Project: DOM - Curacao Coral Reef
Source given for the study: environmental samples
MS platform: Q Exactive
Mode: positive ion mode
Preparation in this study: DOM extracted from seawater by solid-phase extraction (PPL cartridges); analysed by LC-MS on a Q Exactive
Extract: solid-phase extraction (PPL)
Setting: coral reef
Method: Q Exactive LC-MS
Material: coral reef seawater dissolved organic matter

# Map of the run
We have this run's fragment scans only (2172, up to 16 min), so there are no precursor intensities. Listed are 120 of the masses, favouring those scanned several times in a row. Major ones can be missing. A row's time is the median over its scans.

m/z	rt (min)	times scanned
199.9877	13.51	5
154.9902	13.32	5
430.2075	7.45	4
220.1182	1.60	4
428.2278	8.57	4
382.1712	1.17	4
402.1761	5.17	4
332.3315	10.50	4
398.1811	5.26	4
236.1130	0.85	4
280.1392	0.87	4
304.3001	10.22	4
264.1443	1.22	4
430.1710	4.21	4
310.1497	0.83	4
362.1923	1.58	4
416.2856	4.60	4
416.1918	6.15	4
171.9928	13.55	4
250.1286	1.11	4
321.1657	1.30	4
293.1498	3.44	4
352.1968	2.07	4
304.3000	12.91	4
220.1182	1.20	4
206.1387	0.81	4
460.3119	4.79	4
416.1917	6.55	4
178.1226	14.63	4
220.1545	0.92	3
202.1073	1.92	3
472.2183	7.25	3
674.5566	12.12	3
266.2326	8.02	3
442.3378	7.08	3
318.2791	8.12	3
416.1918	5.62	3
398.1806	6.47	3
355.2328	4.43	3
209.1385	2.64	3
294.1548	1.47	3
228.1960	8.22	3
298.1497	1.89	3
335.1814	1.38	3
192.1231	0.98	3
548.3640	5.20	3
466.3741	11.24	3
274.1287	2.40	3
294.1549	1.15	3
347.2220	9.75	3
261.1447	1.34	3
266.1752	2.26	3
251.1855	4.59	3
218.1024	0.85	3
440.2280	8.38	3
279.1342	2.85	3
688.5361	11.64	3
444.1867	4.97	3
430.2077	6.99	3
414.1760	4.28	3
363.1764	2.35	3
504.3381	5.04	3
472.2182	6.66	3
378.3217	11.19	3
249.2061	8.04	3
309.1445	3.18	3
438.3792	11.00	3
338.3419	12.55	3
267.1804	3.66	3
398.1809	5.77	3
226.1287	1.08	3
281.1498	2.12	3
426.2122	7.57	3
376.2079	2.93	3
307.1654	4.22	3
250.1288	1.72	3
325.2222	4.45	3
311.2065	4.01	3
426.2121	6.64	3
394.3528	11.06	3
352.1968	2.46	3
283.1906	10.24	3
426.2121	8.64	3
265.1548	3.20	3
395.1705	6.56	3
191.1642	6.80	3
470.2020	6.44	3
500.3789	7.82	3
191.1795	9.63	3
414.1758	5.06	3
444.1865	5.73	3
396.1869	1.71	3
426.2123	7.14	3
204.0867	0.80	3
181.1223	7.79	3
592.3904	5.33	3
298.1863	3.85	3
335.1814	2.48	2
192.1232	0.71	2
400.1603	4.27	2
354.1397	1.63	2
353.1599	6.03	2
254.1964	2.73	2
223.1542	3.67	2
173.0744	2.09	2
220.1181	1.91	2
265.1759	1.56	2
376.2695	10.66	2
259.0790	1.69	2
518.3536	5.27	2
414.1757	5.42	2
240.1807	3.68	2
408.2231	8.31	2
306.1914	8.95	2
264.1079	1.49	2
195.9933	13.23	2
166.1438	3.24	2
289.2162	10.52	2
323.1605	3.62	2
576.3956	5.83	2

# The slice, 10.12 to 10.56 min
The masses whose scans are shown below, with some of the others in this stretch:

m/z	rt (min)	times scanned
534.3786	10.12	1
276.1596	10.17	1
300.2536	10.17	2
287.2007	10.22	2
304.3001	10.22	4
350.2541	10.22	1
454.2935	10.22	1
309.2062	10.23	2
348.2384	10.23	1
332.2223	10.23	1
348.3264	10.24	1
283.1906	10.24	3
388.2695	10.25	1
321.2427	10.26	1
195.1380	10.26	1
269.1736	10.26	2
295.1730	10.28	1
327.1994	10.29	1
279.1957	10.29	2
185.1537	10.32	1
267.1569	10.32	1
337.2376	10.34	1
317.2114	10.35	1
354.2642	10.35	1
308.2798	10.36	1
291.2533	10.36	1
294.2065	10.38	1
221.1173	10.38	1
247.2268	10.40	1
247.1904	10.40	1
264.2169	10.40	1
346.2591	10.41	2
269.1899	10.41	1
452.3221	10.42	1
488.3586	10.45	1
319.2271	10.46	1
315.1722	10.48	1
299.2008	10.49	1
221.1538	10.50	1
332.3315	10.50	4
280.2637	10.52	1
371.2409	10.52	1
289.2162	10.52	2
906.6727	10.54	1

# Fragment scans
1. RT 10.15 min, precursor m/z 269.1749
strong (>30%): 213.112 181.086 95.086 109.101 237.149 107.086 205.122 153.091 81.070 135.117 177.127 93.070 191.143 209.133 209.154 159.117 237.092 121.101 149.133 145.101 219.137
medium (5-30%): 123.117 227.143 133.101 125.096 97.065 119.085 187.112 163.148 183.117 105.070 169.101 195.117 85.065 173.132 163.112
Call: Ion C15H25O4+, likely [M+H]+ of C15H24O4; structure open. Estimated probability 0.83.
Peak assignments: 81.070 = C6H9+ loss of C9H16O4; 85.065 = C5H9O+ loss of C10H16O3; 93.070 = C7H9+ loss of C8H16O4; 95.086 = C7H11+ loss of C8H14O4; 97.065 = C6H9O+ loss of C9H16O3; 105.070 = C8H9+ loss of C7H16O4; 107.086 = C8H11+ loss of C7H14O4; 109.101 = C8H13+ loss of C7H12O4; 119.085 = C9H11+ loss of C6H14O4; 121.101 = C9H13+ loss of C6H12O4; 123.117 = C9H15+ loss of C6H10O4; 125.096 = C8H13O+ loss of C7H12O3; 133.101 = C10H13+ loss of C5H12O4; 135.117 = C10H15+ loss of C5H10O4; 145.101 = C11H13+; 149.133 = C11H17+ loss of C4H8O4; 153.091 = C9H13O2+ loss of C6H12O2; 159.117 = C12H15+; 163.112 = C11H15O+ loss of C4H10O3; 163.148 = C12H19+ loss of C3H6O4; 169.101 = C13H13+; 173.132 = C13H17+; 177.127 = C12H17O+ loss of C3H8O3; 181.086 = C10H13O3+ loss of C5H12O; 183.117 = C14H15+; 187.112 = C13H15O+; 191.143 = C13H19O+ loss of C2H6O3; 205.122 = C13H17O2+; 209.154 = C13H21O2+ loss of C2H4O2; 213.112 = C11H17O4+ loss of C4H8; 219.137 = C14H19O2+; 237.149 = C14H21O3+ loss of CH4O
Chance of each structure for C15H24O4 [M+H]+: 0.19 dimethyl 2-[(2E)-3,7-dimethylocta-2,6-dienyl]propanedioate, COC(=O)C(CC=C(C)CCC=C(C)C)C(=O)OC; 0.04 dimethyl 2,2-bis(3-methylbut-2-enyl)propanedioate, COC(=O)C(CC=C(C)C)(CC=C(C)C)C(=O)OC; 0.77 not listed

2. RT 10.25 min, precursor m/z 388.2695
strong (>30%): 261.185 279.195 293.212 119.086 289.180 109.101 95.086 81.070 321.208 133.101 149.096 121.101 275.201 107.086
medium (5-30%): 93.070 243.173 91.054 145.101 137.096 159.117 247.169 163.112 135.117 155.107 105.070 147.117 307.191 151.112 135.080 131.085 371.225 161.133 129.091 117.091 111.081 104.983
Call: Ion C20H38NO6+, likely [M+NH4]+ of C20H34O6; structure open. Estimated probability 0.94.
Peak assignments: 81.070 = C6H9+; 91.054 = C7H7+; 93.070 = C7H9+; 95.086 = C7H11+; 105.070 = C8H9+; 107.086 = C8H11+; 109.101 = C8H13+; 111.081 = C7H11O+; 117.091 = C6H13O2+; 119.086 = C9H11+; 121.101 = C9H13+; 129.091 = C7H13O2+; 131.085 = C10H11+; 133.101 = C10H13+; 135.080 = C9H11O+; 135.117 = C10H15+; 137.096 = C9H13O+; 145.101 = C11H13+; 147.117 = C11H15+; 149.096 = C10H13O+; 151.112 = C10H15O+; 155.107 = C9H15O2+; 159.117 = C12H15+; 161.133 = C12H17+; 163.112 = C11H15O+; 261.185 = C17H25O2+; 275.201 = C18H27O2+; 279.195 = C17H27O3+; 289.180 = C18H25O3+; 307.191 = C18H27O4+

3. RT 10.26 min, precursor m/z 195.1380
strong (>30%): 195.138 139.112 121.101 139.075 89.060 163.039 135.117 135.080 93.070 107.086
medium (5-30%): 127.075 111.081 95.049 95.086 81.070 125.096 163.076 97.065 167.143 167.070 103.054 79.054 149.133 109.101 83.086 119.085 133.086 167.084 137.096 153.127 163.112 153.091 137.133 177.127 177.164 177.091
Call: The ion is C12H19O2+. Estimated probability 1.00.
Peak assignments: 79.054 = C6H7+ loss of C6H12O2; 81.070 = C6H9+ loss of C6H10O2; 83.086 = C6H11+ loss of C6H8O2; 93.070 = C7H9+ loss of C5H10O2; 95.049 = C6H7O+ loss of C6H12O; 95.086 = C7H11+ loss of C5H8O2; 97.065 = C6H9O+ loss of C6H10O; 103.054 = C8H7+; 107.086 = C8H11+ loss of C4H8O2; 109.101 = C8H13+ loss of C4H6O2; 111.081 = C7H11O+ loss of C5H8O; 119.085 = C9H11+ loss of C3H8O2; 121.101 = C9H13+ loss of C3H6O2; 125.096 = C8H13O+ loss of C4H6O; 127.075 = C7H11O2+ loss of C5H8; 135.080 = C9H11O+ loss of C3H8O; 135.117 = C10H15+ loss of C2H4O2; 137.096 = C9H13O+ loss of C3H6O; 137.133 = C10H17+ loss of C2H2O2; 139.075 = C8H11O2+ loss of C4H8; 139.112 = C9H15O+ loss of C3H4O; 149.133 = C11H17+ loss of CH2O2; 153.091 = C9H13O2+ loss of C3H6; 153.127 = C10H17O+ loss of C2H2O; 163.112 = C11H15O+ loss of CH4O; 167.143 = C11H19O+ loss of CO; 177.127 = C12H17O+ loss of H2O; 195.138 = C12H19O2+ precursor

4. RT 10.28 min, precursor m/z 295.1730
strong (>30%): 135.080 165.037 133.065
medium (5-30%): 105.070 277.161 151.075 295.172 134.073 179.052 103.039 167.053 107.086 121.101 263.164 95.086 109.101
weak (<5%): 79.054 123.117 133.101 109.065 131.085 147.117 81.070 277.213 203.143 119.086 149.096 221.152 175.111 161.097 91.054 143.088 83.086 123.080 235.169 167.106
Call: The ion is C17H27O2S+. Estimated probability 0.91.
Peak assignments: 79.054 = C6H7+; 81.070 = C6H9+; 95.086 = C7H11+; 105.070 = C8H9+ loss of C9H18O2S; 107.086 = C8H11+ loss of C9H16O2S; 109.065 = C7H9O+ loss of C10H18OS; 109.101 = C8H13+ loss of C9H14O2S; 119.086 = C9H11+ loss of C8H16O2S; 121.101 = C9H13+ loss of C8H14O2S; 123.117 = C9H15+ loss of C8H12O2S; 131.085 = C10H11+ loss of C7H16O2S; 133.065 = C9H9O+ loss of C8H18OS; 133.101 = C10H13+ loss of C7H14O2S; 134.073 = C9H10O+•; 135.080 = C9H11O+ loss of C8H16OS; 147.117 = C11H15+ loss of C6H12O2S; 151.075 = C9H11O2+ loss of C8H16S; 165.037 = C9H9OS+ loss of C8H18O; 167.053 = C9H11OS+ loss of C8H16O; 179.052 = C10H11OS+ loss of C7H16O; 203.143 = C14H19O+ loss of C3H8OS; 277.161 = C17H25OS+ loss of H2O; 295.172 = C17H27O2S+ precursor

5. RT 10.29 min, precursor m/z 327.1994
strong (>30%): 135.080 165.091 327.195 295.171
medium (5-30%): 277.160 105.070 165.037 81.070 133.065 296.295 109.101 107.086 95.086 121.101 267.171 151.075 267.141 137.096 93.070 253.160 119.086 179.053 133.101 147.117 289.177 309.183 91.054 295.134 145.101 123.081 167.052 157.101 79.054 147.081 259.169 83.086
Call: Ion C18H31O3S+, likely [M+H]+ of C18H30O3S; structure open. Estimated probability 0.83.
Peak assignments: 79.054 = C6H7+; 81.070 = C6H9+; 83.086 = C6H11+; 91.054 = C7H7+; 93.070 = C7H9+; 95.086 = C7H11+; 105.070 = C8H9+; 107.086 = C8H11+; 109.101 = C8H13+; 119.086 = C9H11+; 121.101 = C9H13+; 123.081 = C8H11O+; 133.065 = C9H9O+; 133.101 = C10H13+ loss of C8H18O3S; 135.080 = C9H11O+ loss of C9H20O2S; 137.096 = C9H13O+ loss of C9H18O2S; 145.101 = C11H13+; 147.081 = C10H11O+; 147.117 = C11H15+ loss of C7H16O3S; 151.075 = C9H11O2+ loss of C9H20OS; 157.101 = C12H13+; 165.037 = C9H9OS+; 165.091 = C10H13O2+ loss of C8H18OS; 167.052 = C9H11OS+ loss of C9H20O2; 179.053 = C10H11OS+; 259.169 = C17H23O2+; 267.141 = C15H23O2S+ loss of C3H8O

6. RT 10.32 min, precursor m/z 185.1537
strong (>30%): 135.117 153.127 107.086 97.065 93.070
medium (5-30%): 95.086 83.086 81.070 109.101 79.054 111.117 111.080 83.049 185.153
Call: The ion is C11H21O2+. Estimated probability 1.00.
Peak assignments: 79.054 = C6H7+; 81.070 = C6H9+ loss of C5H12O2; 83.049 = C5H7O+ loss of C6H14O; 83.086 = C6H11+ loss of C5H10O2; 93.070 = C7H9+; 95.086 = C7H11+ loss of C4H10O2; 97.065 = C6H9O+ loss of C5H12O; 107.086 = C8H11+; 109.101 = C8H13+ loss of C3H8O2; 111.080 = C7H11O+ loss of C4H10O; 111.117 = C8H15+ loss of C3H6O2; 135.117 = C10H15+; 153.127 = C10H17O+ loss of CH4O; 185.153 = C11H21O2+ precursor

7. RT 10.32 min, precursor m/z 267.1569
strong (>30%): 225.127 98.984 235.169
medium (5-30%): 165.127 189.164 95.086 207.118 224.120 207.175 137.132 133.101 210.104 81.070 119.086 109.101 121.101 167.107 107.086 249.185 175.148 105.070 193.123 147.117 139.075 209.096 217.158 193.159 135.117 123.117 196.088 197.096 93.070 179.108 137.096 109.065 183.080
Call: Tentative composition C13H24NaO4+. This ion alone may not settle the call.

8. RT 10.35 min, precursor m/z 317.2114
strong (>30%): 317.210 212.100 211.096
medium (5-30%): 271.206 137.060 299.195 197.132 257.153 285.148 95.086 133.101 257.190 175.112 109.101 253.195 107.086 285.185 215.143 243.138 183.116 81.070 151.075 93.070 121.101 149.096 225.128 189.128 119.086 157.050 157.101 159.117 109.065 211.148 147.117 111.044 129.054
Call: The ion is C20H29O3+. Estimated probability 1.00.
Peak assignments: 81.070 = C6H9+; 93.070 = C7H9+; 95.086 = C7H11+; 107.086 = C8H11+; 109.065 = C7H9O+; 109.101 = C8H13+; 111.044 = C6H7O2+; 119.086 = C9H11+ loss of C11H18O3; 121.101 = C9H13+ loss of C11H16O3; 129.054 = C6H9O3+ loss of C14H20; 133.101 = C10H13+ loss of C10H16O3; 137.060 = C8H9O2+ loss of C12H20O; 147.117 = C11H15+ loss of C9H14O3; 149.096 = C10H13O+ loss of C10H16O2; 151.075 = C9H11O2+ loss of C11H18O; 157.101 = C12H13+ loss of C8H16O3; 159.117 = C12H15+ loss of C8H14O3; 175.112 = C12H15O+ loss of C8H14O2; 183.116 = C14H15+ loss of C6H14O3; 189.128 = C13H17O+ loss of C7H12O2; 197.132 = C15H17+ loss of C5H12O3; 211.148 = C16H19+ loss of C4H10O3; 215.143 = C15H19O+ loss of C5H10O2; 243.138 = C16H19O2+ loss of C4H10O; 253.195 = C19H25+ loss of CH2O2 + H2O; 257.153 = C17H21O2+ loss of C3H8O; 257.190 = C18H25O+ loss of C2H4O2; 271.206 = C19H27O+ loss of CH2O2; 285.185 = C19H25O2+ loss of CH4O; 317.210 = C20H29O3+ precursor

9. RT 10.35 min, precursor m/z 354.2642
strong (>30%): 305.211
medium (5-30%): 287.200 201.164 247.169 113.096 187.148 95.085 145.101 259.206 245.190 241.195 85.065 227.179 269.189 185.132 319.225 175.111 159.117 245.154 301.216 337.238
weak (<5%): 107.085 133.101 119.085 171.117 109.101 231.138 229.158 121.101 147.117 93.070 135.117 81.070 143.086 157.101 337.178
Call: Ion C20H36NO4+, likely [M+NH4]+ of C20H32O4; structure open. Estimated probability 0.99.
Peak assignments: 85.065 = C5H9O+; 93.070 = C7H9+; 95.085 = C7H11+; 107.085 = C8H11+; 109.101 = C8H13+; 113.096 = C7H13O+; 119.085 = C9H11+; 121.101 = C9H13+; 133.101 = C10H13+; 145.101 = C11H13+; 147.117 = C11H15+; 159.117 = C12H15+; 171.117 = C13H15+; 175.111 = C12H15O+; 185.132 = C14H17+; 187.148 = C14H19+; 227.179 = C17H23+; 241.195 = C18H25+; 245.190 = C17H25O+; 259.206 = C18H27O+; 269.189 = C19H25O+; 287.200 = C19H27O2+; 301.216 = C20H29O2+ loss of 2 H2O + NH3; 305.211 = C19H29O3+; 337.238 = C20H33O4+ loss of NH3

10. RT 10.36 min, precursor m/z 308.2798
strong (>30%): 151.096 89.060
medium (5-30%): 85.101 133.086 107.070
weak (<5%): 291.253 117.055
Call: [M+NH4]+ of C16H34O4; a weak lead is 2-[2-(2-decoxyethoxy)ethoxy]ethanol, CCCCCCCCCCOCCOCCOCCO or something close to it. Estimated probability 0.56.
Peak assignments: 85.101 = C6H13+; 107.070 = C4H11O3+; 117.055 = C5H9O3+; 151.096 = C6H15O4+ loss of C10H23N; 291.253 = C16H35O4+ loss of NH3

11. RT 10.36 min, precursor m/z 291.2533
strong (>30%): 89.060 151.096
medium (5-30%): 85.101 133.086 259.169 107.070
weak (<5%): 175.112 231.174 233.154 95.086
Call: Elutes with scan 10, and together they fit one molecule, C16H34O4, as [M+NH4]+ there and [M+H]+ here. So this ion is probably C16H35O4+.
Peak assignments: 85.101 = C6H13+; 107.070 = C4H11O3+ loss of C12H24O; 151.096 = C6H15O4+ loss of C10H20

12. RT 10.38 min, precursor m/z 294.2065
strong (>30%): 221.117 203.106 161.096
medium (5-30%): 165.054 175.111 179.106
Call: The ion is C17H28NO3+. Estimated probability 1.00.
Peak assignments: 161.096 = C11H13O+ loss of C6H15NO2; 165.054 = C9H9O3+ loss of C8H19N; 175.111 = C12H15O+ loss of C5H13NO2; 179.106 = C11H15O2+ loss of C6H13NO; 221.117 = C13H17O3+ loss of C4H11N

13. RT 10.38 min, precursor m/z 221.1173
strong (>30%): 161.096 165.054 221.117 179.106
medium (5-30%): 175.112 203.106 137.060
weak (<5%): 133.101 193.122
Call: The ion is C13H17O3+. Estimated probability 1.00.
Peak assignments: 133.101 = C10H13+ loss of C3H4O3; 137.060 = C8H9O2+ loss of C5H8O; 161.096 = C11H13O+ loss of C2H4O2; 165.054 = C9H9O3+ loss of C4H8; 175.112 = C12H15O+ loss of CH2O2; 179.106 = C11H15O2+ loss of C2H2O; 193.122 = C12H17O2+ loss of CO; 203.106 = C13H15O2+ loss of H2O; 221.117 = C13H17O3+ precursor

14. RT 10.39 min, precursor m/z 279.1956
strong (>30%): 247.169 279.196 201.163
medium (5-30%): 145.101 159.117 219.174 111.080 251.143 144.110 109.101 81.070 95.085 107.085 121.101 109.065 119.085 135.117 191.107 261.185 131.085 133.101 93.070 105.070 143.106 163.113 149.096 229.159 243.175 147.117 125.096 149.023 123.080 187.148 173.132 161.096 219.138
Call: The ion is C17H27O3+. Estimated probability 0.99.
Peak assignments: 81.070 = C6H9+ loss of C11H18O3; 93.070 = C7H9+ loss of C10H18O3; 95.085 = C7H11+ loss of C10H16O3; 105.070 = C8H9+ loss of C9H18O3; 107.085 = C8H11+ loss of C9H16O3; 109.065 = C7H9O+ loss of C10H18O2; 109.101 = C8H13+ loss of C9H14O3; 111.080 = C7H11O+ loss of C10H16O2; 119.085 = C9H11+ loss of C8H16O3; 121.101 = C9H13+ loss of C8H14O3; 123.080 = C8H11O+ loss of C9H16O2; 125.096 = C8H13O+ loss of C9H14O2; 131.085 = C10H11+ loss of C7H16O3; 133.101 = C10H13+ loss of C7H14O3; 135.117 = C10H15+ loss of C7H12O3; 143.106 = C8H15O2+ loss of C9H12O; 145.101 = C11H13+ loss of C6H14O3; 147.117 = C11H15+ loss of C6H12O3; 149.096 = C10H13O+ loss of C7H14O2; 159.117 = C12H15+ loss of C5H12O3; 161.096 = C11H13O+ loss of C6H14O2; 173.132 = C13H17+ loss of C4H10O3; 187.148 = C14H19+ loss of C3H8O3; 191.107 = C12H15O2+ loss of C5H12O; 201.163 = C15H21+ loss of C2H6O3; 219.138 = C14H19O2+ loss of C3H8O; 219.174 = C15H23O+ loss of C2H4O2; 229.159 = C16H21O+; 247.169 = C16H23O2+ loss of CH4O; 261.185 = C17H25O2+ loss of H2O; 279.196 = C17H27O3+ precursor

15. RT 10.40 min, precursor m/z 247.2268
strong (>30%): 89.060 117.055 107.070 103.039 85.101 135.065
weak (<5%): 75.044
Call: Ion C14H31O3+, likely [M+H]+ of C14H30O3; structure open. Estimated probability 0.98.
Peak assignments: 75.044 = C3H7O2+ loss of C11H24O; 85.101 = C6H13+ loss of C8H18O3; 107.070 = C4H11O3+ loss of C10H20
Chance of each structure for C14H30O3 [M+H]+: 0.38 2-(2-decoxyethoxy)ethanol, CCCCCCCCCCOCCOCCO; 0.62 not listed

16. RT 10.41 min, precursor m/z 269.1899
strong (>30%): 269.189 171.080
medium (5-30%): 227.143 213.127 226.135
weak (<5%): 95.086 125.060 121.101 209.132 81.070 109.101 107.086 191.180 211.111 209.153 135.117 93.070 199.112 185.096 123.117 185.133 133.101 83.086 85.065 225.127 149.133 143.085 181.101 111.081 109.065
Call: The ion is C19H25O+. Estimated probability 0.99.
Peak assignments: 81.070 = C6H9+ loss of C13H16O; 93.070 = C7H9+ loss of C12H16O; 95.086 = C7H11+ loss of C12H14O; 107.086 = C8H11+ loss of C11H14O; 109.101 = C8H13+ loss of C11H12O; 121.101 = C9H13+ loss of C10H12O; 135.117 = C10H15+ loss of C9H10O; 171.080 = C12H11O+ loss of C7H14; 185.096 = C13H13O+ loss of C6H12; 199.112 = C14H15O+ loss of C5H10; 209.132 = C16H17+ loss of C3H8O; 211.111 = C15H15O+ loss of C4H10; 213.127 = C15H17O+ loss of C4H8; 226.135 = C16H18O+•; 227.143 = C16H19O+ loss of C3H6; 269.189 = C19H25O+ precursor
Chance of each structure for C19H24O [M+H]+: 0.10 CC1CCCC2(C)C1=CC(=O)c1cc(C(C)C)ccc12; 0.90 not listed

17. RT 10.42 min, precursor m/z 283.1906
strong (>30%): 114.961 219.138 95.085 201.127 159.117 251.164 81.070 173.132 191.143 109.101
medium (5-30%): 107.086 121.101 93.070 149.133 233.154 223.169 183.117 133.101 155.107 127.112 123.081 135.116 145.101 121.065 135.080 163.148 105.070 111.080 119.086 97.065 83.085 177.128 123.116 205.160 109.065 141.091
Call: Ion C16H27O4+, likely [M+H]+ of C16H26O4; structure open. Estimated probability 0.92.
Peak assignments: 81.070 = C6H9+; 83.085 = C6H11+; 93.070 = C7H9+ loss of C9H18O4; 95.085 = C7H11+ loss of C9H16O4; 97.065 = C6H9O+ loss of C10H18O3; 105.070 = C8H9+ loss of C8H18O4; 107.086 = C8H11+ loss of C8H16O4; 109.065 = C7H9O+ loss of C9H18O3; 109.101 = C8H13+ loss of C8H14O4; 111.080 = C7H11O+ loss of C9H16O3; 119.086 = C9H11+ loss of C7H16O4; 121.065 = C8H9O+ loss of C8H18O3; 121.101 = C9H13+ loss of C7H14O4; 123.081 = C8H11O+ loss of C8H16O3; 123.116 = C9H15+ loss of C7H12O4; 127.112 = C8H15O+ loss of C8H12O3; 133.101 = C10H13+ loss of C6H14O4; 135.080 = C9H11O+ loss of C7H16O3; 135.116 = C10H15+ loss of C6H12O4; 141.091 = C8H13O2+ loss of C8H14O2; 145.101 = C11H13+; 149.133 = C11H17+ loss of C5H10O4; 155.107 = C9H15O2+ loss of C7H12O2; 163.148 = C12H19+ loss of C4H8O4; 173.132 = C13H17+; 177.128 = C12H17O+ loss of C4H10O3; 183.117 = C14H15+; 191.143 = C13H19O+ loss of C3H8O3; 201.127 = C14H17O+; 205.160 = C14H21O+ loss of C2H6O3; 219.138 = C14H19O2+; 223.169 = C14H23O2+ loss of C2H4O2; 233.154 = C15H21O2+; 251.164 = C15H23O3+ loss of CH4O

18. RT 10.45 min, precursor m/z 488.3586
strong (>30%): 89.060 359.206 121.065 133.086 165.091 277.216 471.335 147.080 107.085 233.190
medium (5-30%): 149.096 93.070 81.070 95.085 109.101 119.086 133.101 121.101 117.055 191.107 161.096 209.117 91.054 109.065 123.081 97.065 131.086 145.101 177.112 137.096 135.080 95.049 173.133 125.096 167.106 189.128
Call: Ion C26H50NO7+, likely [M+NH4]+ of C26H46O7; structure open. Estimated probability 0.97. Likely class: Benzene and substituted derivatives.
Peak assignments: 81.070 = C6H9+; 91.054 = C7H7+; 93.070 = C7H9+; 95.049 = C6H7O+; 95.085 = C7H11+; 97.065 = C6H9O+; 107.085 = C8H11+; 109.065 = C7H9O+; 109.101 = C8H13+; 117.055 = C5H9O3+; 119.086 = C9H11+; 121.065 = C8H9O+; 121.101 = C9H13+; 123.081 = C8H11O+; 125.096 = C8H13O+; 131.086 = C10H11+; 133.101 = C10H13+; 135.080 = C9H11O+; 137.096 = C9H13O+; 145.101 = C11H13+; 147.080 = C10H11O+; 149.096 = C10H13O+; 161.096 = C11H13O+; 165.091 = C10H13O2+; 167.106 = C10H15O2+; 173.133 = C13H17+; 189.128 = C13H17O+; 191.107 = C12H15O2+; 209.117 = C12H17O3+; 233.190 = C16H25O+; 359.206 = C18H31O7+ loss of C8H19N
Chance of each structure for C26H46O7 [M+NH4]+: 0.51 CC(C)(C)CC(C)(C)c1ccc(OCCOCCOCCOCCOCCOCCO)cc1; 0.49 not listed

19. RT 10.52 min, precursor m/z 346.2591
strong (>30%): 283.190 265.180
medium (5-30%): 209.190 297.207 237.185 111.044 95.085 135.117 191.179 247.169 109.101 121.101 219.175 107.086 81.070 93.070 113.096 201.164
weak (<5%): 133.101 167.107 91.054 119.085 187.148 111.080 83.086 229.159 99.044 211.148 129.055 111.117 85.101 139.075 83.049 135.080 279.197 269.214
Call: Ion C18H36NO5+, likely [M+NH4]+ of C18H32O5; structure open. Estimated probability 0.98.
Peak assignments: 81.070 = C6H9+; 91.054 = C7H7+; 93.070 = C7H9+; 95.085 = C7H11+; 107.086 = C8H11+; 109.101 = C8H13+; 111.044 = C6H7O2+; 111.080 = C7H11O+; 113.096 = C7H13O+; 119.085 = C9H11+; 121.101 = C9H13+; 133.101 = C10H13+; 135.117 = C10H15+; 167.107 = C10H15O2+; 187.148 = C14H19+; 201.164 = C15H21+; 209.190 = C14H25O+ loss of C4H11NO4; 219.175 = C15H23O+; 237.185 = C15H25O2+; 247.169 = C16H23O2+; 265.180 = C16H25O3+; 283.190 = C16H27O4+; 297.207 = C17H29O4+

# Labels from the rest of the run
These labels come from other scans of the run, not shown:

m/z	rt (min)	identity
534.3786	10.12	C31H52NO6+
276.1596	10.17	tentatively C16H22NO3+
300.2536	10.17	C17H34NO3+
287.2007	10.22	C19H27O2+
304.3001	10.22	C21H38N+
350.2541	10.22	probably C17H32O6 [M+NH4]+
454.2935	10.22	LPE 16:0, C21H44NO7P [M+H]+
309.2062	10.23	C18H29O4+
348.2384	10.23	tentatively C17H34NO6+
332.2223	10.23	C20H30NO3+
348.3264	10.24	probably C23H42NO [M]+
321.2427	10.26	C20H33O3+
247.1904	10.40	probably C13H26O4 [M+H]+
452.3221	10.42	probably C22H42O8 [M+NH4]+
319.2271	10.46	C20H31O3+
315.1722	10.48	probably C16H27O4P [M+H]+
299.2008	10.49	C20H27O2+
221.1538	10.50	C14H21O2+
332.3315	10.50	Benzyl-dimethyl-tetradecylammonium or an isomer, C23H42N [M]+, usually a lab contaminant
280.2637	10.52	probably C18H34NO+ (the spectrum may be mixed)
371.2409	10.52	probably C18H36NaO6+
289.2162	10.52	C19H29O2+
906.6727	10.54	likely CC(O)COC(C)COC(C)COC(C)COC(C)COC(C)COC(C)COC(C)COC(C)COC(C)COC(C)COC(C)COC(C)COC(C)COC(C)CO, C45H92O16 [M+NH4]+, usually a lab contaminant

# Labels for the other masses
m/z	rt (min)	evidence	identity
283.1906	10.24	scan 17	probably C16H26O4 [M+H]+
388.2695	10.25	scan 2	probably C20H34O6 [M+NH4]+
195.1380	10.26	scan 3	C12H19O2+
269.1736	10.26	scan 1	probably C15H24O4 [M+H]+
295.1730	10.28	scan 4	C17H27O2S+
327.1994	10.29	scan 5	probably C18H30O3S [M+H]+
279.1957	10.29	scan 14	C17H27O3+
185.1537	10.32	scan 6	C11H21O2+
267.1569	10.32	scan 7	tentatively C13H24NaO4+
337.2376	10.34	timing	probably [M+H]+ of the molecule that gives 354.2642 (C20H32O4)
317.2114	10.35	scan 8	C20H29O3+
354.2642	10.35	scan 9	probably C20H32O4 [M+NH4]+
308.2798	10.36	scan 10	tentatively 2-[2-(2-decoxyethoxy)ethoxy]ethanol or an isomer, C16H34O4 [M+NH4]+, usually a lab contaminant
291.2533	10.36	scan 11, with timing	probably [M+H]+ of the molecule that gives 308.2798 (tentatively 2-[2-(2-decoxyethoxy)ethoxy]ethanol or an isomer), usually a lab contaminant
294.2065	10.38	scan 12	C17H28NO3+
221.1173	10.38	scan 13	C13H17O3+
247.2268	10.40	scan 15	probably C14H30O3 [M+H]+
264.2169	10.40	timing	probably [M+NH4]+ of the molecule that gives 247.1904 (C13H26O4)
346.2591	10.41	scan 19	probably C18H32O5 [M+NH4]+
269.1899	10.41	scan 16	C19H25O+
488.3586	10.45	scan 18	probably C26H46O7 [M+NH4]+

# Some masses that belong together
- At 10.35 min, 2 masses probably come from one molecule, C20H32O4: 354.2642 [M+NH4]+ and 337.2376 [M+H]+.
- At 10.36 min, 2 masses probably come from one molecule, tentatively 2-[2-(2-decoxyethoxy)ethoxy]ethanol or an isomer (C16H34O4), usually a lab contaminant: 308.2798 [M+NH4]+ and 291.2533 [M+H]+.
- At 10.40 min, 2 masses probably come from one molecule, C13H26O4: 247.1904 [M+H]+ and 264.2169 [M+NH4]+.